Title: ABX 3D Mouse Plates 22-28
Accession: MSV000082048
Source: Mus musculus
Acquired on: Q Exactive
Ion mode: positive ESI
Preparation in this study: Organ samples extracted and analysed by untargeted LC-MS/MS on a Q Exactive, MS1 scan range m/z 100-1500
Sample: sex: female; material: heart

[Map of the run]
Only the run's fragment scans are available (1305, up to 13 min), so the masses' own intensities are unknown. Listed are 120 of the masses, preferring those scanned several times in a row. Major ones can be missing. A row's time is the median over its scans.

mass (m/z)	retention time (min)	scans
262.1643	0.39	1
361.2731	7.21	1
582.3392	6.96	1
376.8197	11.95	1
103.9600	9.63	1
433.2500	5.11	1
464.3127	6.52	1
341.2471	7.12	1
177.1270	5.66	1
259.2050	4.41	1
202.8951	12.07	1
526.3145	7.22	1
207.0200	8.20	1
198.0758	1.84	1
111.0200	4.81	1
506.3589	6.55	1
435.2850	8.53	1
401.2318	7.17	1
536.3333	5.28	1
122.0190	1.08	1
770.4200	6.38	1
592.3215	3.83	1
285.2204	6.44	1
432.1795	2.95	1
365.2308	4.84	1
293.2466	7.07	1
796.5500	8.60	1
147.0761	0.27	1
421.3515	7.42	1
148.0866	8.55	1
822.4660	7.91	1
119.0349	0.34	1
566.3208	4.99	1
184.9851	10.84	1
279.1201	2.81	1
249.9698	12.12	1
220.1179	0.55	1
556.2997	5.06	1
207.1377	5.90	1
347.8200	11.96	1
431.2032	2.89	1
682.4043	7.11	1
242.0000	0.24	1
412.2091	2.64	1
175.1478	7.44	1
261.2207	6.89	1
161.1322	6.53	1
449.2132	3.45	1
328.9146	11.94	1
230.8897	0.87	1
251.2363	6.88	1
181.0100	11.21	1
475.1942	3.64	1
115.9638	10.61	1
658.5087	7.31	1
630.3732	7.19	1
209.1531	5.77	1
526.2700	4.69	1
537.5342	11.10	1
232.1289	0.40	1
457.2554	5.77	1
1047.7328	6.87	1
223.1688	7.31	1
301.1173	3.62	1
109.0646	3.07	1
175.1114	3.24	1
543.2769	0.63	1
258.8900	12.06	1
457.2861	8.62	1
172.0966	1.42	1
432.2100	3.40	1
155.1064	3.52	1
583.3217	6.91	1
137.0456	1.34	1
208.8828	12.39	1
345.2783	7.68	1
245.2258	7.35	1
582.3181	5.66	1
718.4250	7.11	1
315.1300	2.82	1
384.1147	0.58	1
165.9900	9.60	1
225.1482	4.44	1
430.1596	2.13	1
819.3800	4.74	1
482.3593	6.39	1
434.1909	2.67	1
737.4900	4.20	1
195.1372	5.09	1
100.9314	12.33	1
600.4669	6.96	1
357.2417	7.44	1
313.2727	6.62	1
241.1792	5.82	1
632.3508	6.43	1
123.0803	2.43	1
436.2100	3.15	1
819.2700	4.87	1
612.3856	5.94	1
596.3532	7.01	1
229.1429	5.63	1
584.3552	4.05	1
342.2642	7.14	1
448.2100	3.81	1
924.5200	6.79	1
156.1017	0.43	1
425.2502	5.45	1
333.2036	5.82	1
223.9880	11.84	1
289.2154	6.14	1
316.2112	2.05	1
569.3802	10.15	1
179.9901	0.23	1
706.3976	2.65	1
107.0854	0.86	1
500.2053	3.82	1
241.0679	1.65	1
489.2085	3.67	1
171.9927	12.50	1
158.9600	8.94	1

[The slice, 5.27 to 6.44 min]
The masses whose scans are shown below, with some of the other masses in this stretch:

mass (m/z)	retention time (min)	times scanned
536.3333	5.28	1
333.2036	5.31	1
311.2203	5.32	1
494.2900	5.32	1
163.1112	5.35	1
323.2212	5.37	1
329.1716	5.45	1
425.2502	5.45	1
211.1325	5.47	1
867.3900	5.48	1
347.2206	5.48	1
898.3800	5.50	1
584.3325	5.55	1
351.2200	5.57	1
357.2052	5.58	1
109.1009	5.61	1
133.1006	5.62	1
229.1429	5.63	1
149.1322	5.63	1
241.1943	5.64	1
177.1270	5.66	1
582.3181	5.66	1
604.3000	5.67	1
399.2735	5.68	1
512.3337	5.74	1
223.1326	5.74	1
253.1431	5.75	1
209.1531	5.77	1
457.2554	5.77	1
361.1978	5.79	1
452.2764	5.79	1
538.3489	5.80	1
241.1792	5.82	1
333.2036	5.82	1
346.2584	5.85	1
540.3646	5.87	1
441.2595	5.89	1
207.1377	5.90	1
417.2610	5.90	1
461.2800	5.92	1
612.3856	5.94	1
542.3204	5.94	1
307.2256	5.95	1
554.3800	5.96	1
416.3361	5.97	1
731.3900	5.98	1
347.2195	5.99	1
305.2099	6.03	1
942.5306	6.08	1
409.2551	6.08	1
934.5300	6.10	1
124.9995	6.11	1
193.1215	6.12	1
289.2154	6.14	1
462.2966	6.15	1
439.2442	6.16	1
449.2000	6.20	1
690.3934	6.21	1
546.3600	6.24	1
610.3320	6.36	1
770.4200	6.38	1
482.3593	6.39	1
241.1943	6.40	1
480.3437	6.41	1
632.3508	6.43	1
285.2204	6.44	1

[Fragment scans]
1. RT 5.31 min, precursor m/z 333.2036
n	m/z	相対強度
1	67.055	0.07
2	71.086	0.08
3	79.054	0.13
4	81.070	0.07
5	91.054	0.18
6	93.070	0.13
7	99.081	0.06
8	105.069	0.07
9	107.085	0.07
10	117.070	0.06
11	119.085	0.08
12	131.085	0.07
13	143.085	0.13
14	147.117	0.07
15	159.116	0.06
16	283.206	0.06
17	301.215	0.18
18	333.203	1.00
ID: Composition C18H30NaO4+; not identified further. Another ion of the same compound would help confirm this. (p = 0.95).
Peaks:
67.055: C5H7+
71.086: C5H11+
79.054: C6H7+
81.070: C6H9+
91.054: C7H7+
93.070: C7H9+
99.081: C6H11O+
105.069: C8H9+
107.085: C8H11+
117.070: C9H9+
119.085: C9H11+
131.085: C10H11+
143.085: C11H11+
147.117: C11H15+ loss of C7H15NaO4
159.116: C12H15+
333.203: C18H30NaO4+ precursor

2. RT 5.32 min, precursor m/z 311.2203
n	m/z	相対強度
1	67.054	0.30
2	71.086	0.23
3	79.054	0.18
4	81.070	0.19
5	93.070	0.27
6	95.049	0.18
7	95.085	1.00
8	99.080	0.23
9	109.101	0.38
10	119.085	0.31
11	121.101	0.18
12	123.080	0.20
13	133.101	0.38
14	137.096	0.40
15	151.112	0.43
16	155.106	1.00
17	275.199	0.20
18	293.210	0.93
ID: Composition C18H31O4+; not identified further. (p = 1.00).
Peaks:
67.054: C5H7+
71.086: C5H11+
79.054: C6H7+
81.070: C6H9+
93.070: C7H9+
95.049: C6H7O+
95.085: C7H11+
99.080: C6H11O+
109.101: C8H13+
119.085: C9H11+ loss of C9H20O4
121.101: C9H13+ loss of C9H18O4
123.080: C8H11O+ loss of C10H20O3
133.101: C10H13+ loss of C8H18O4
137.096: C9H13O+ loss of C9H18O3
151.112: C10H15O+ loss of C8H16O3
155.106: C9H15O2+ loss of C9H16O2
275.199: C18H27O2+ loss of 2 H2O
293.210: C18H29O3+ loss of H2O

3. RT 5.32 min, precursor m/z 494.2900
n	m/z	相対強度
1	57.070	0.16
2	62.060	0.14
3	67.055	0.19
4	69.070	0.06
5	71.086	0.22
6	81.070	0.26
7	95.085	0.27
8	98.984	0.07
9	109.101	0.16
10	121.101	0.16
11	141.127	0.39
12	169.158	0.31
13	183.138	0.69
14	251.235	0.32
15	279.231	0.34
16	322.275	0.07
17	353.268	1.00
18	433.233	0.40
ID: Small ions: 169.158 C11H21O+, 141.127 C9H17O+, 121.101 C9H13+, 109.101 C8H13+, 95.085 C7H11+, 81.070 C6H9+, 71.086 C5H11+, 69.070 C5H9+, 67.055 C5H7+, 62.060 C2H8NO+, 57.070 C4H9+. No confident formula. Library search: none.

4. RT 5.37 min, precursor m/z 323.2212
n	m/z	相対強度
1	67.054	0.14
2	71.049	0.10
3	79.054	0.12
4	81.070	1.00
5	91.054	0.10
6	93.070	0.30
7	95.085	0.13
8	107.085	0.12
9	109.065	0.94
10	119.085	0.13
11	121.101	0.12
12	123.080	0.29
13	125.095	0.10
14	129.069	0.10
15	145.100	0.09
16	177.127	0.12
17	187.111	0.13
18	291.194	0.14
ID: Composition C19H31O4+; not identified further. (p = 1.00).
Peaks:
67.054: C5H7+
71.049: C4H7O+
79.054: C6H7+
81.070: C6H9+
91.054: C7H7+
93.070: C7H9+
95.085: C7H11+
107.085: C8H11+
109.065: C7H9O+
119.085: C9H11+
121.101: C9H13+
123.080: C8H11O+
125.095: C8H13O+ loss of C11H18O3
129.069: C10H9+
145.100: C11H13+ loss of C8H18O4
177.127: C12H17O+ loss of C7H14O3
291.194: C18H27O3+ loss of CH4O

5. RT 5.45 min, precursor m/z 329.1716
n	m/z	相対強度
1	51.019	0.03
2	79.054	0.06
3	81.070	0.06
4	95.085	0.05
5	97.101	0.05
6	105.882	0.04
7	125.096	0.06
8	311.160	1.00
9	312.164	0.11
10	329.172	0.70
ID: Composition C18H26NaO4+; not identified further. Another ion of the same compound would help confirm this. (p = 0.91).
Peaks:
79.054: C6H7+
81.070: C6H9+
95.085: C7H11+
97.101: C7H13+
125.096: C8H13O+
311.160: C18H24NaO3+ loss of H2O
329.172: C18H26NaO4+ precursor

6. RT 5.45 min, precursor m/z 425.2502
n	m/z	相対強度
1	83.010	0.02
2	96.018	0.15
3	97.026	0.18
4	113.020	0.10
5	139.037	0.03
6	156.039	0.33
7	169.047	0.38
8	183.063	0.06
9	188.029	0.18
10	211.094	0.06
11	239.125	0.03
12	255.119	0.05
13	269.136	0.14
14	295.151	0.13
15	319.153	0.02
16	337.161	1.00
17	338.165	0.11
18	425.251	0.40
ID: Likely formula C21H38O7 ([M+Na]+, ion C21H38NaO7+). (p = 0.94).
Peaks:
97.026: C3H6NaO2+
113.020: C3H6NaO3+
169.047: C6H10NaO4+
183.063: C7H12NaO4+
211.094: C9H16NaO4+
255.119: C11H20NaO5+ loss of C10H18O2
269.136: C12H22NaO5+ loss of C9H16O2
295.151: C14H24NaO5+ loss of C7H14O2
337.161: C16H26NaO6+ loss of C5H12O
425.251: C21H38NaO7+ precursor

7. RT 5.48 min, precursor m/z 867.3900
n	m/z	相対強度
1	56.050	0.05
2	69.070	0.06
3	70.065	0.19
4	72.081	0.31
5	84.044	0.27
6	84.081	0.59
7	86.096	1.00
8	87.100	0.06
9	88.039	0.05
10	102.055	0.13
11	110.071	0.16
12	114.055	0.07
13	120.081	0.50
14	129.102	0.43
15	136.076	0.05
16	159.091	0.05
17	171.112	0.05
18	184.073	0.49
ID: Small ions: 171.112 C8H15N2O2+, 159.091 C10H11N2+, 129.102 C6H13N2O+, 120.081 C8H10N+, 114.055 C5H8NO2+, 110.071 C5H8N3+, 102.055 C4H8NO2+, 88.039 C3H6NO2+, 86.096 C5H12N+, 84.081 C5H10N+, 84.044 C4H6NO+, 72.081 C4H10N+, 70.065 C4H8N+, 69.070 C5H9+, 56.050 C3H6N+. No confident formula. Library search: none.

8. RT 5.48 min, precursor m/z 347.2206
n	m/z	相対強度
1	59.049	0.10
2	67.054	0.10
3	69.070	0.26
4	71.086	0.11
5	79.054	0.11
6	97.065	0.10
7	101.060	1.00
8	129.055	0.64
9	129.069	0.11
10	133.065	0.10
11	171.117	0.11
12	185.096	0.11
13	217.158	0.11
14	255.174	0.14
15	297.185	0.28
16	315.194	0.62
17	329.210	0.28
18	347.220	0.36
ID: Composition C21H31O4+; not identified further. (p = 0.99).
Peaks:
59.049: C3H7O+
67.054: C5H7+
69.070: C5H9+
71.086: C5H11+
79.054: C6H7+
97.065: C6H9O+
101.060: C5H9O2+
129.055: C6H9O3+
129.069: C10H9+
133.065: C9H9O+
171.117: C13H15+ loss of C8H16O4
185.096: C13H13O+ loss of C8H18O3
217.158: C15H21O+ loss of C6H10O3
255.174: C18H23O+ loss of C3H8O3
297.185: C20H25O2+
315.194: C20H27O3+ loss of CH4O
329.210: C21H29O3+ loss of H2O
347.220: C21H31O4+ precursor

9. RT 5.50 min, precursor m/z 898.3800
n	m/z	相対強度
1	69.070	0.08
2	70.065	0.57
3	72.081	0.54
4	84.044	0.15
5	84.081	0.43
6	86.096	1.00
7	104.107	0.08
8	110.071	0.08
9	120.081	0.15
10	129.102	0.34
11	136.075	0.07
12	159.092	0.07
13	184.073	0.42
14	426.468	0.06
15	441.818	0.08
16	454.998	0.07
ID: Small ions: 159.092 C10H11N2+, 136.075 C8H10NO+, 129.102 C6H13N2O+, 120.081 C8H10N+, 110.071 C5H8N3+, 104.107 C5H14NO+, 86.096 C5H12N+, 84.081 C5H10N+, 84.044 C4H6NO+, 72.081 C4H10N+, 70.065 C4H8N+, 69.070 C5H9+. No confident formula. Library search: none.

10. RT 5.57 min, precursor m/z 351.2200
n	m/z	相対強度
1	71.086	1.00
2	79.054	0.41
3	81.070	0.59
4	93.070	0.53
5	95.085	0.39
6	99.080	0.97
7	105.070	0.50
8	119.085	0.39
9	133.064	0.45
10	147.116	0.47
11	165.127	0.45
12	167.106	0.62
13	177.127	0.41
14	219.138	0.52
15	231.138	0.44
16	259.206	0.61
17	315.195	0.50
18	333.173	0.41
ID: Small ions: 165.127 C11H17O+, 147.116 C11H15+, 119.085 C9H11+, 105.070 C8H9+, 99.080 C6H11O+, 95.085 C7H11+, 93.070 C7H9+, 81.070 C6H9+, 79.054 C6H7+, 71.086 C5H11+. No confident formula. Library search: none.

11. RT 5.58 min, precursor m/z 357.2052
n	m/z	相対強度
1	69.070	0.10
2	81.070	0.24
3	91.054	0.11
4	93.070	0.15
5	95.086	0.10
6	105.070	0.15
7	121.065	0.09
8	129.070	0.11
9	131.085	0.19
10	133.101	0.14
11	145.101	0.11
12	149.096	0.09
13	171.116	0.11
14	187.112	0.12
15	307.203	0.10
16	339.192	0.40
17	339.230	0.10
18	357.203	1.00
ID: Small ions: 171.116 C13H15+, 149.096 C10H13O+, 145.101 C11H13+, 133.101 C10H13+, 131.085 C10H11+, 129.070 C10H9+, 121.065 C8H9O+, 105.070 C8H9+, 95.086 C7H11+, 93.070 C7H9+, 91.054 C7H7+, 69.070 C5H9+. No confident formula. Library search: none.

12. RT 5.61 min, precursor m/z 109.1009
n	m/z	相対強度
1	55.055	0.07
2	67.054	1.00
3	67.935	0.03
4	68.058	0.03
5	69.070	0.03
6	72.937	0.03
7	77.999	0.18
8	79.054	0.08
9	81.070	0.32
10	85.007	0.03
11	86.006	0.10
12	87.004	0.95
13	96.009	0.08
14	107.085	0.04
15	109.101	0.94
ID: Composition C8H13+; not identified further. (p = 1.00).
Peaks:
55.055: C4H7+ loss of C4H6
67.054: C5H7+ loss of C3H6
79.054: C6H7+ loss of C2H6
81.070: C6H9+ loss of C2H4
109.101: C8H13+ precursor

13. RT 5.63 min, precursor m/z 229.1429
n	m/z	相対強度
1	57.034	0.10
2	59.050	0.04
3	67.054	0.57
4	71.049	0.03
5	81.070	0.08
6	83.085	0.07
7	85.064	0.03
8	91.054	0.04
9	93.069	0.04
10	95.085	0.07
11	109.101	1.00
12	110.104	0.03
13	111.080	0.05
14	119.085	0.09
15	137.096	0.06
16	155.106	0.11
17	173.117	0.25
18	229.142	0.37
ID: Likely formula C12H20O4 ([M+H]+, ion C12H21O4+). (p = 0.96).
Peaks:
57.034: C3H5O+ loss of C9H16O3
59.050: C3H7O+ loss of C9H14O3
67.054: C5H7+ loss of C7H14O4
81.070: C6H9+ loss of C6H12O4
83.085: C6H11+ loss of C6H10O4
95.085: C7H11+ loss of C5H10O4
109.101: C8H13+ loss of C4H8O4
111.080: C7H11O+ loss of C5H10O3
119.085: C9H11+
137.096: C9H13O+ loss of C3H8O3
155.106: C9H15O2+ loss of C3H6O2
173.117: C9H17O3+ loss of C3H4O
229.142: C12H21O4+ precursor

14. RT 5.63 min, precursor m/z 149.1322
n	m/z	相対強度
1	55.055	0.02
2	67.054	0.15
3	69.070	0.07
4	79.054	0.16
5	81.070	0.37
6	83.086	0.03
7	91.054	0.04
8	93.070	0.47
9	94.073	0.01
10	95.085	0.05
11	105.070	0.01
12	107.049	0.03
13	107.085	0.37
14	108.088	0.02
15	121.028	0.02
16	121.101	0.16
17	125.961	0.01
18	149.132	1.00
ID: Composition C11H17+; not identified further. (p = 1.00).
Peaks:
55.055: C4H7+ loss of C7H10
67.054: C5H7+ loss of C6H10
69.070: C5H9+ loss of C6H8
79.054: C6H7+ loss of C5H10
81.070: C6H9+ loss of C5H8
83.086: C6H11+ loss of C5H6
91.054: C7H7+ loss of C4H10
93.070: C7H9+ loss of C4H8
95.085: C7H11+ loss of C4H6
107.085: C8H11+ loss of C3H6
121.101: C9H13+ loss of C2H4
149.132: C11H17+ precursor

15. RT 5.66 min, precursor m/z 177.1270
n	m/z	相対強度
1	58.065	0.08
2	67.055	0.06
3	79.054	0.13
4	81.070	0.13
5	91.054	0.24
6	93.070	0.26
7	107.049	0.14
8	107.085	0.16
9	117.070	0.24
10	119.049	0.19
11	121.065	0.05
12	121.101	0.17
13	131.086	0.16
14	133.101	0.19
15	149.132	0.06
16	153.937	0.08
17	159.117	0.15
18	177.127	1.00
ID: Composition C12H17O+; not identified further. (p = 1.00).
Peaks:
67.055: C5H7+ loss of C7H10O
79.054: C6H7+ loss of C6H10O
81.070: C6H9+ loss of C6H8O
91.054: C7H7+ loss of C5H10O
93.070: C7H9+ loss of C5H8O
107.049: C7H7O+ loss of C5H10
107.085: C8H11+ loss of C4H6O
117.070: C9H9+ loss of C3H8O
119.049: C8H7O+ loss of C4H10
121.065: C8H9O+ loss of C4H8
121.101: C9H13+ loss of C3H4O
131.086: C10H11+ loss of C2H6O
133.101: C10H13+ loss of C2H4O
149.132: C11H17+ loss of CO
159.117: C12H15+ loss of H2O
177.127: C12H17O+ precursor

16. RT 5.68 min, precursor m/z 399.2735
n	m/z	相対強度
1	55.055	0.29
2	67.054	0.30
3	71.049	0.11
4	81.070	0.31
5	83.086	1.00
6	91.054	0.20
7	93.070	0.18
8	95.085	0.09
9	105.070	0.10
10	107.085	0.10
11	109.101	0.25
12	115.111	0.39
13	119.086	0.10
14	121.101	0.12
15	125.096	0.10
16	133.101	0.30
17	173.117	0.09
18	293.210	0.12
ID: Best ion formula, uncertain: C22H39O6+. (p = 0.82).
Peaks:
55.055: C4H7+
67.054: C5H7+
71.049: C4H7O+
81.070: C6H9+
83.086: C6H11+
91.054: C7H7+
93.070: C7H9+
95.085: C7H11+
105.070: C8H9+
107.085: C8H11+
109.101: C8H13+
115.111: C7H15O+
119.086: C9H11+
121.101: C9H13+
125.096: C8H13O+
133.101: C10H13+
173.117: C9H17O3+
293.210: C18H29O3+ loss of C4H10O3

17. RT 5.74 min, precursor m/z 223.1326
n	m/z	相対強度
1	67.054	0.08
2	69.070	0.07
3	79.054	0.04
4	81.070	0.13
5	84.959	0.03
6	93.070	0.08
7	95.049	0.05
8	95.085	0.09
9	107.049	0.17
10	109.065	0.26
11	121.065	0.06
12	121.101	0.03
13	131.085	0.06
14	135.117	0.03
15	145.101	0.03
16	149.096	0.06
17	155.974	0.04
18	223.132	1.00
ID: Composition C13H19O3+; not identified further. (p = 1.00).
Peaks:
67.054: C5H7+ loss of C8H12O3
69.070: C5H9+ loss of C8H10O3
79.054: C6H7+ loss of C7H12O3
81.070: C6H9+ loss of C7H10O3
93.070: C7H9+ loss of C6H10O3
95.049: C6H7O+ loss of C7H12O2
95.085: C7H11+ loss of C6H8O3
107.049: C7H7O+ loss of C6H12O2
109.065: C7H9O+ loss of C6H10O2
121.065: C8H9O+ loss of C5H10O2
121.101: C9H13+ loss of C4H6O3
131.085: C10H11+ loss of C3H8O3
135.117: C10H15+ loss of C3H4O3
145.101: C11H13+ loss of C2H6O3
149.096: C10H13O+ loss of C3H6O2
223.132: C13H19O3+ precursor

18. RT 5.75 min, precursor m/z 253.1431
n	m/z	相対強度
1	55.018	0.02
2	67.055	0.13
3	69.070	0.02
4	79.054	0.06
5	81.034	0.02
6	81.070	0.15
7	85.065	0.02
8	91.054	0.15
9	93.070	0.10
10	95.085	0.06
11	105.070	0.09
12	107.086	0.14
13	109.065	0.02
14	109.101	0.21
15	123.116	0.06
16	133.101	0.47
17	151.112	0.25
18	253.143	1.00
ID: Composition C14H21O4+; not identified further. (p = 0.99).
Peaks:
55.018: C3H3O+ loss of C11H18O3
67.055: C5H7+ loss of C9H14O4
69.070: C5H9+ loss of C9H12O4
79.054: C6H7+ loss of C8H14O4
81.070: C6H9+ loss of C8H12O4
91.054: C7H7+ loss of C7H14O4
93.070: C7H9+ loss of C7H12O4
95.085: C7H11+ loss of C7H10O4
105.070: C8H9+ loss of C6H12O4
107.086: C8H11+ loss of C6H10O4
109.065: C7H9O+ loss of C7H12O3
109.101: C8H13+ loss of C6H8O4
123.116: C9H15+ loss of C5H6O4
133.101: C10H13+ loss of C4H8O4
151.112: C10H15O+ loss of C4H6O3
253.143: C14H21O4+ precursor

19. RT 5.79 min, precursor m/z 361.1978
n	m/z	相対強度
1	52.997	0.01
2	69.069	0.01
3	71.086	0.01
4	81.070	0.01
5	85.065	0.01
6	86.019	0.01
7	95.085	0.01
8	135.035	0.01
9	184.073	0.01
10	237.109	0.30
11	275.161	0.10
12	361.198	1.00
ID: Likely formula C19H30O5 ([M+Na]+, ion C19H30NaO5+). (p = 0.93).
Peaks:
71.086: C5H11+
81.070: C6H9+
85.065: C5H9O+
95.085: C7H11+
237.109: C11H18NaO4+ loss of C8H12O
275.161: C15H24NaO3+ loss of C4H6O2
361.198: C19H30NaO5+ precursor

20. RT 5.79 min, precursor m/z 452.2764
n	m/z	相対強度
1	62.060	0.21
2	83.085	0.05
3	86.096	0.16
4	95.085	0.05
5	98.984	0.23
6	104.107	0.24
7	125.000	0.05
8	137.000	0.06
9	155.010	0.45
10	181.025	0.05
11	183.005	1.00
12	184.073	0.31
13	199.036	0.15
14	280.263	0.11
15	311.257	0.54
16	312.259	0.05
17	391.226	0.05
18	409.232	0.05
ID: Composition C21H43NO7P+; not identified further. (p = 0.98).
Peaks:
62.060: C2H8NO+
83.085: C6H11+
86.096: C5H12N+
95.085: C7H11+
98.984: H4O4P+
104.107: C5H14NO+
125.000: C2H6O4P+
137.000: C3H6O4P+
155.010: C3H8O5P+
181.025: C5H10O5P+
183.005: C4H8O6P+
184.073: C5H15NO4P+
199.036: C5H12O6P+
280.263: C18H34NO+ loss of C3H9O6P
311.257: C19H35O3+ loss of C2H8NO4P

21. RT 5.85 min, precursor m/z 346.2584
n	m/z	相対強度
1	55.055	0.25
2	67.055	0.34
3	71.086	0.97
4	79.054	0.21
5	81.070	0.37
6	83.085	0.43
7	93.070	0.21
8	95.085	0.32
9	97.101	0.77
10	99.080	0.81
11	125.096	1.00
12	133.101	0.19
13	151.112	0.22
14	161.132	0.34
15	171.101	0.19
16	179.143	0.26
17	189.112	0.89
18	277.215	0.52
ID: Composition C18H36NO5+; not identified further. (p = 0.91).
Peaks:
55.055: C4H7+
67.055: C5H7+
71.086: C5H11+
79.054: C6H7+
81.070: C6H9+
83.085: C6H11+
93.070: C7H9+
95.085: C7H11+
97.101: C7H13+
99.080: C6H11O+
125.096: C8H13O+
133.101: C10H13+
151.112: C10H15O+
161.132: C12H17+
171.101: C9H15O3+ loss of C9H21NO2
179.143: C12H19O+
189.112: C9H17O4+ loss of C9H19NO

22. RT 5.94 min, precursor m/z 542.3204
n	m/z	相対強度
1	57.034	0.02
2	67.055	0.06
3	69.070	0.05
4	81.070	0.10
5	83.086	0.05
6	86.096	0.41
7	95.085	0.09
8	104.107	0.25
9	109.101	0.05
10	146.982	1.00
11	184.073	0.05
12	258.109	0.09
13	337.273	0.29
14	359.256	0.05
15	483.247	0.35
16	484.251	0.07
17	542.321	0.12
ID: Likely formula C26H50NO7P ([M+Na]+, ion C26H50NNaO7P+). (p = 0.97). Class: Glycerophospholipids.
Peaks:
67.055: C5H7+
69.070: C5H9+
81.070: C6H9+
83.086: C6H11+
86.096: C5H12N+
95.085: C7H11+
104.107: C5H14NO+
109.101: C8H13+
146.982: C2H5NaO4P+
337.273: C21H37O3+
483.247: C23H41NaO7P+ loss of C3H9N
542.321: C26H50NNaO7P+ precursor

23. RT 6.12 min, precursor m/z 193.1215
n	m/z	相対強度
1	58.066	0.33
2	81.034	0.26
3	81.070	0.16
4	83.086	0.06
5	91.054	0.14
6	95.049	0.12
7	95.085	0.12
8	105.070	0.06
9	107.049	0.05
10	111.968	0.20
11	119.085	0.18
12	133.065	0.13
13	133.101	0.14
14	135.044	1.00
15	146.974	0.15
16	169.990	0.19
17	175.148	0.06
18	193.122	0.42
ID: Composition C12H17O2+; not identified further. (p = 0.98).
Peaks:
81.034: C5H5O+ loss of C7H12O
81.070: C6H9+ loss of C6H8O2
83.086: C6H11+ loss of C6H6O2
91.054: C7H7+ loss of C5H10O2
95.049: C6H7O+ loss of C6H10O
95.085: C7H11+ loss of C5H6O2
105.070: C8H9+ loss of C4H8O2
107.049: C7H7O+ loss of C5H10O
119.085: C9H11+ loss of C3H6O2
133.065: C9H9O+ loss of C3H8O
133.101: C10H13+ loss of C2H4O2
135.044: C8H7O2+ loss of C4H10
193.122: C12H17O2+ precursor
Ranked candidates for C12H18O3 [M+H-H2O]+:
2-furan-octanoic acid, O=C(O)CCCCCCCc1ccco1: 35%
Jasmonic acid, CCC=CCC1C(=O)CCC1CC(=O)O: 5%
other: 60%

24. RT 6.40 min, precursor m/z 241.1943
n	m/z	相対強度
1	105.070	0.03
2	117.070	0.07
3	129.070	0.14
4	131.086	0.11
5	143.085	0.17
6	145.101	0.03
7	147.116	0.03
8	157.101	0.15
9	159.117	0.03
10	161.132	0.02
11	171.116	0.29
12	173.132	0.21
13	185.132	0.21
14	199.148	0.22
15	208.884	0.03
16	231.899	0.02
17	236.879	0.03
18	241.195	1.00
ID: Composition C18H25+; not identified further. (p = 0.99).
Peaks:
105.070: C8H9+ loss of C10H16
117.070: C9H9+ loss of C9H16
129.070: C10H9+ loss of C8H16
131.086: C10H11+ loss of C8H14
143.085: C11H11+ loss of C7H14
145.101: C11H13+ loss of C7H12
147.116: C11H15+ loss of C7H10
157.101: C12H13+ loss of C6H12
159.117: C12H15+ loss of C6H10
161.132: C12H17+ loss of C6H8
171.116: C13H15+ loss of C5H10
173.132: C13H17+ loss of C5H8
185.132: C14H17+ loss of C4H8
199.148: C15H19+ loss of C3H6
241.195: C18H25+ precursor

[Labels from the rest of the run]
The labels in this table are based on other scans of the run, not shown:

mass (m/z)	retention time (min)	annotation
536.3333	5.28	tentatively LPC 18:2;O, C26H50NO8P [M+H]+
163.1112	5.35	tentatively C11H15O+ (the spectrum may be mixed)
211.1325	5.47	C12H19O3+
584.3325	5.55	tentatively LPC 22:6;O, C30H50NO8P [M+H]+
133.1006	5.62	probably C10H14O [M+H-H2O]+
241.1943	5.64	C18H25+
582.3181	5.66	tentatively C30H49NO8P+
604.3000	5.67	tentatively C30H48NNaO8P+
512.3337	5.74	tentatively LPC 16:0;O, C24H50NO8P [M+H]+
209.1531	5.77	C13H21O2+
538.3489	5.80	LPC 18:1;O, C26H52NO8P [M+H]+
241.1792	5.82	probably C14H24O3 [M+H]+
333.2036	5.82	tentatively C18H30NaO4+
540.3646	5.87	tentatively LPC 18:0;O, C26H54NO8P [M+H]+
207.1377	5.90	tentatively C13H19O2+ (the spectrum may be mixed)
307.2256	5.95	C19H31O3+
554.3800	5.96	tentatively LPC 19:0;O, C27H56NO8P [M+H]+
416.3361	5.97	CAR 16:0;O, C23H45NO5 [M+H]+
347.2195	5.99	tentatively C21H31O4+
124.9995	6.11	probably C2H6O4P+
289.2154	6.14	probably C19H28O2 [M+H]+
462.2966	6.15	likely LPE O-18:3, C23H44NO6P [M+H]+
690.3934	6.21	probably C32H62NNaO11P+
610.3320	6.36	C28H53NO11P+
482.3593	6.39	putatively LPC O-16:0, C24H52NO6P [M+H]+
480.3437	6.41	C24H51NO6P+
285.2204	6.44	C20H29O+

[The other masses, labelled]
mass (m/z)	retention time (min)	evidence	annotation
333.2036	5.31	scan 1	probably C18H30NaO4+
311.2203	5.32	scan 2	C18H31O4+
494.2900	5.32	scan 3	unlabelled
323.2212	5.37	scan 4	C19H31O4+
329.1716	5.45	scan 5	probably C18H26NaO4+
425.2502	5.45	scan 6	probably C21H38O7 [M+Na]+
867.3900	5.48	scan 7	unlabelled
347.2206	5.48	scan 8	C21H31O4+
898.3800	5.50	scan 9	unlabelled
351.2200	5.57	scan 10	unlabelled
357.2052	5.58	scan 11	unlabelled
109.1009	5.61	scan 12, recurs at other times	C8H13+ (perhaps background, or a peak's tail)
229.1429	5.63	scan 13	probably C12H20O4 [M+H]+
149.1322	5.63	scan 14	C11H17+
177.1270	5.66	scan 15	C12H17O+
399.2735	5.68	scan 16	tentatively C22H39O6+
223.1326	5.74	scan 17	C13H19O3+
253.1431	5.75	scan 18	C14H21O4+
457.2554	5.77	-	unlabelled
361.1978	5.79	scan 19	probably C19H30O5 [M+Na]+
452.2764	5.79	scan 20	C21H43NO7P+
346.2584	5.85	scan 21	C18H36NO5+
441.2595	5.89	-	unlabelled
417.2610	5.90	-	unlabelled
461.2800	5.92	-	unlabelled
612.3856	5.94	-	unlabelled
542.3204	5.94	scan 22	probably C26H50NO7P [M+Na]+
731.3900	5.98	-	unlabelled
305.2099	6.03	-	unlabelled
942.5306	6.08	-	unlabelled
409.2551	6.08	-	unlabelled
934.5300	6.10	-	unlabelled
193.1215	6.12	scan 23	C12H17O2+
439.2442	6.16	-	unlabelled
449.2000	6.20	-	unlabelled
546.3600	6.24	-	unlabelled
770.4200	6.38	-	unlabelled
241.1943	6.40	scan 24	C18H25+
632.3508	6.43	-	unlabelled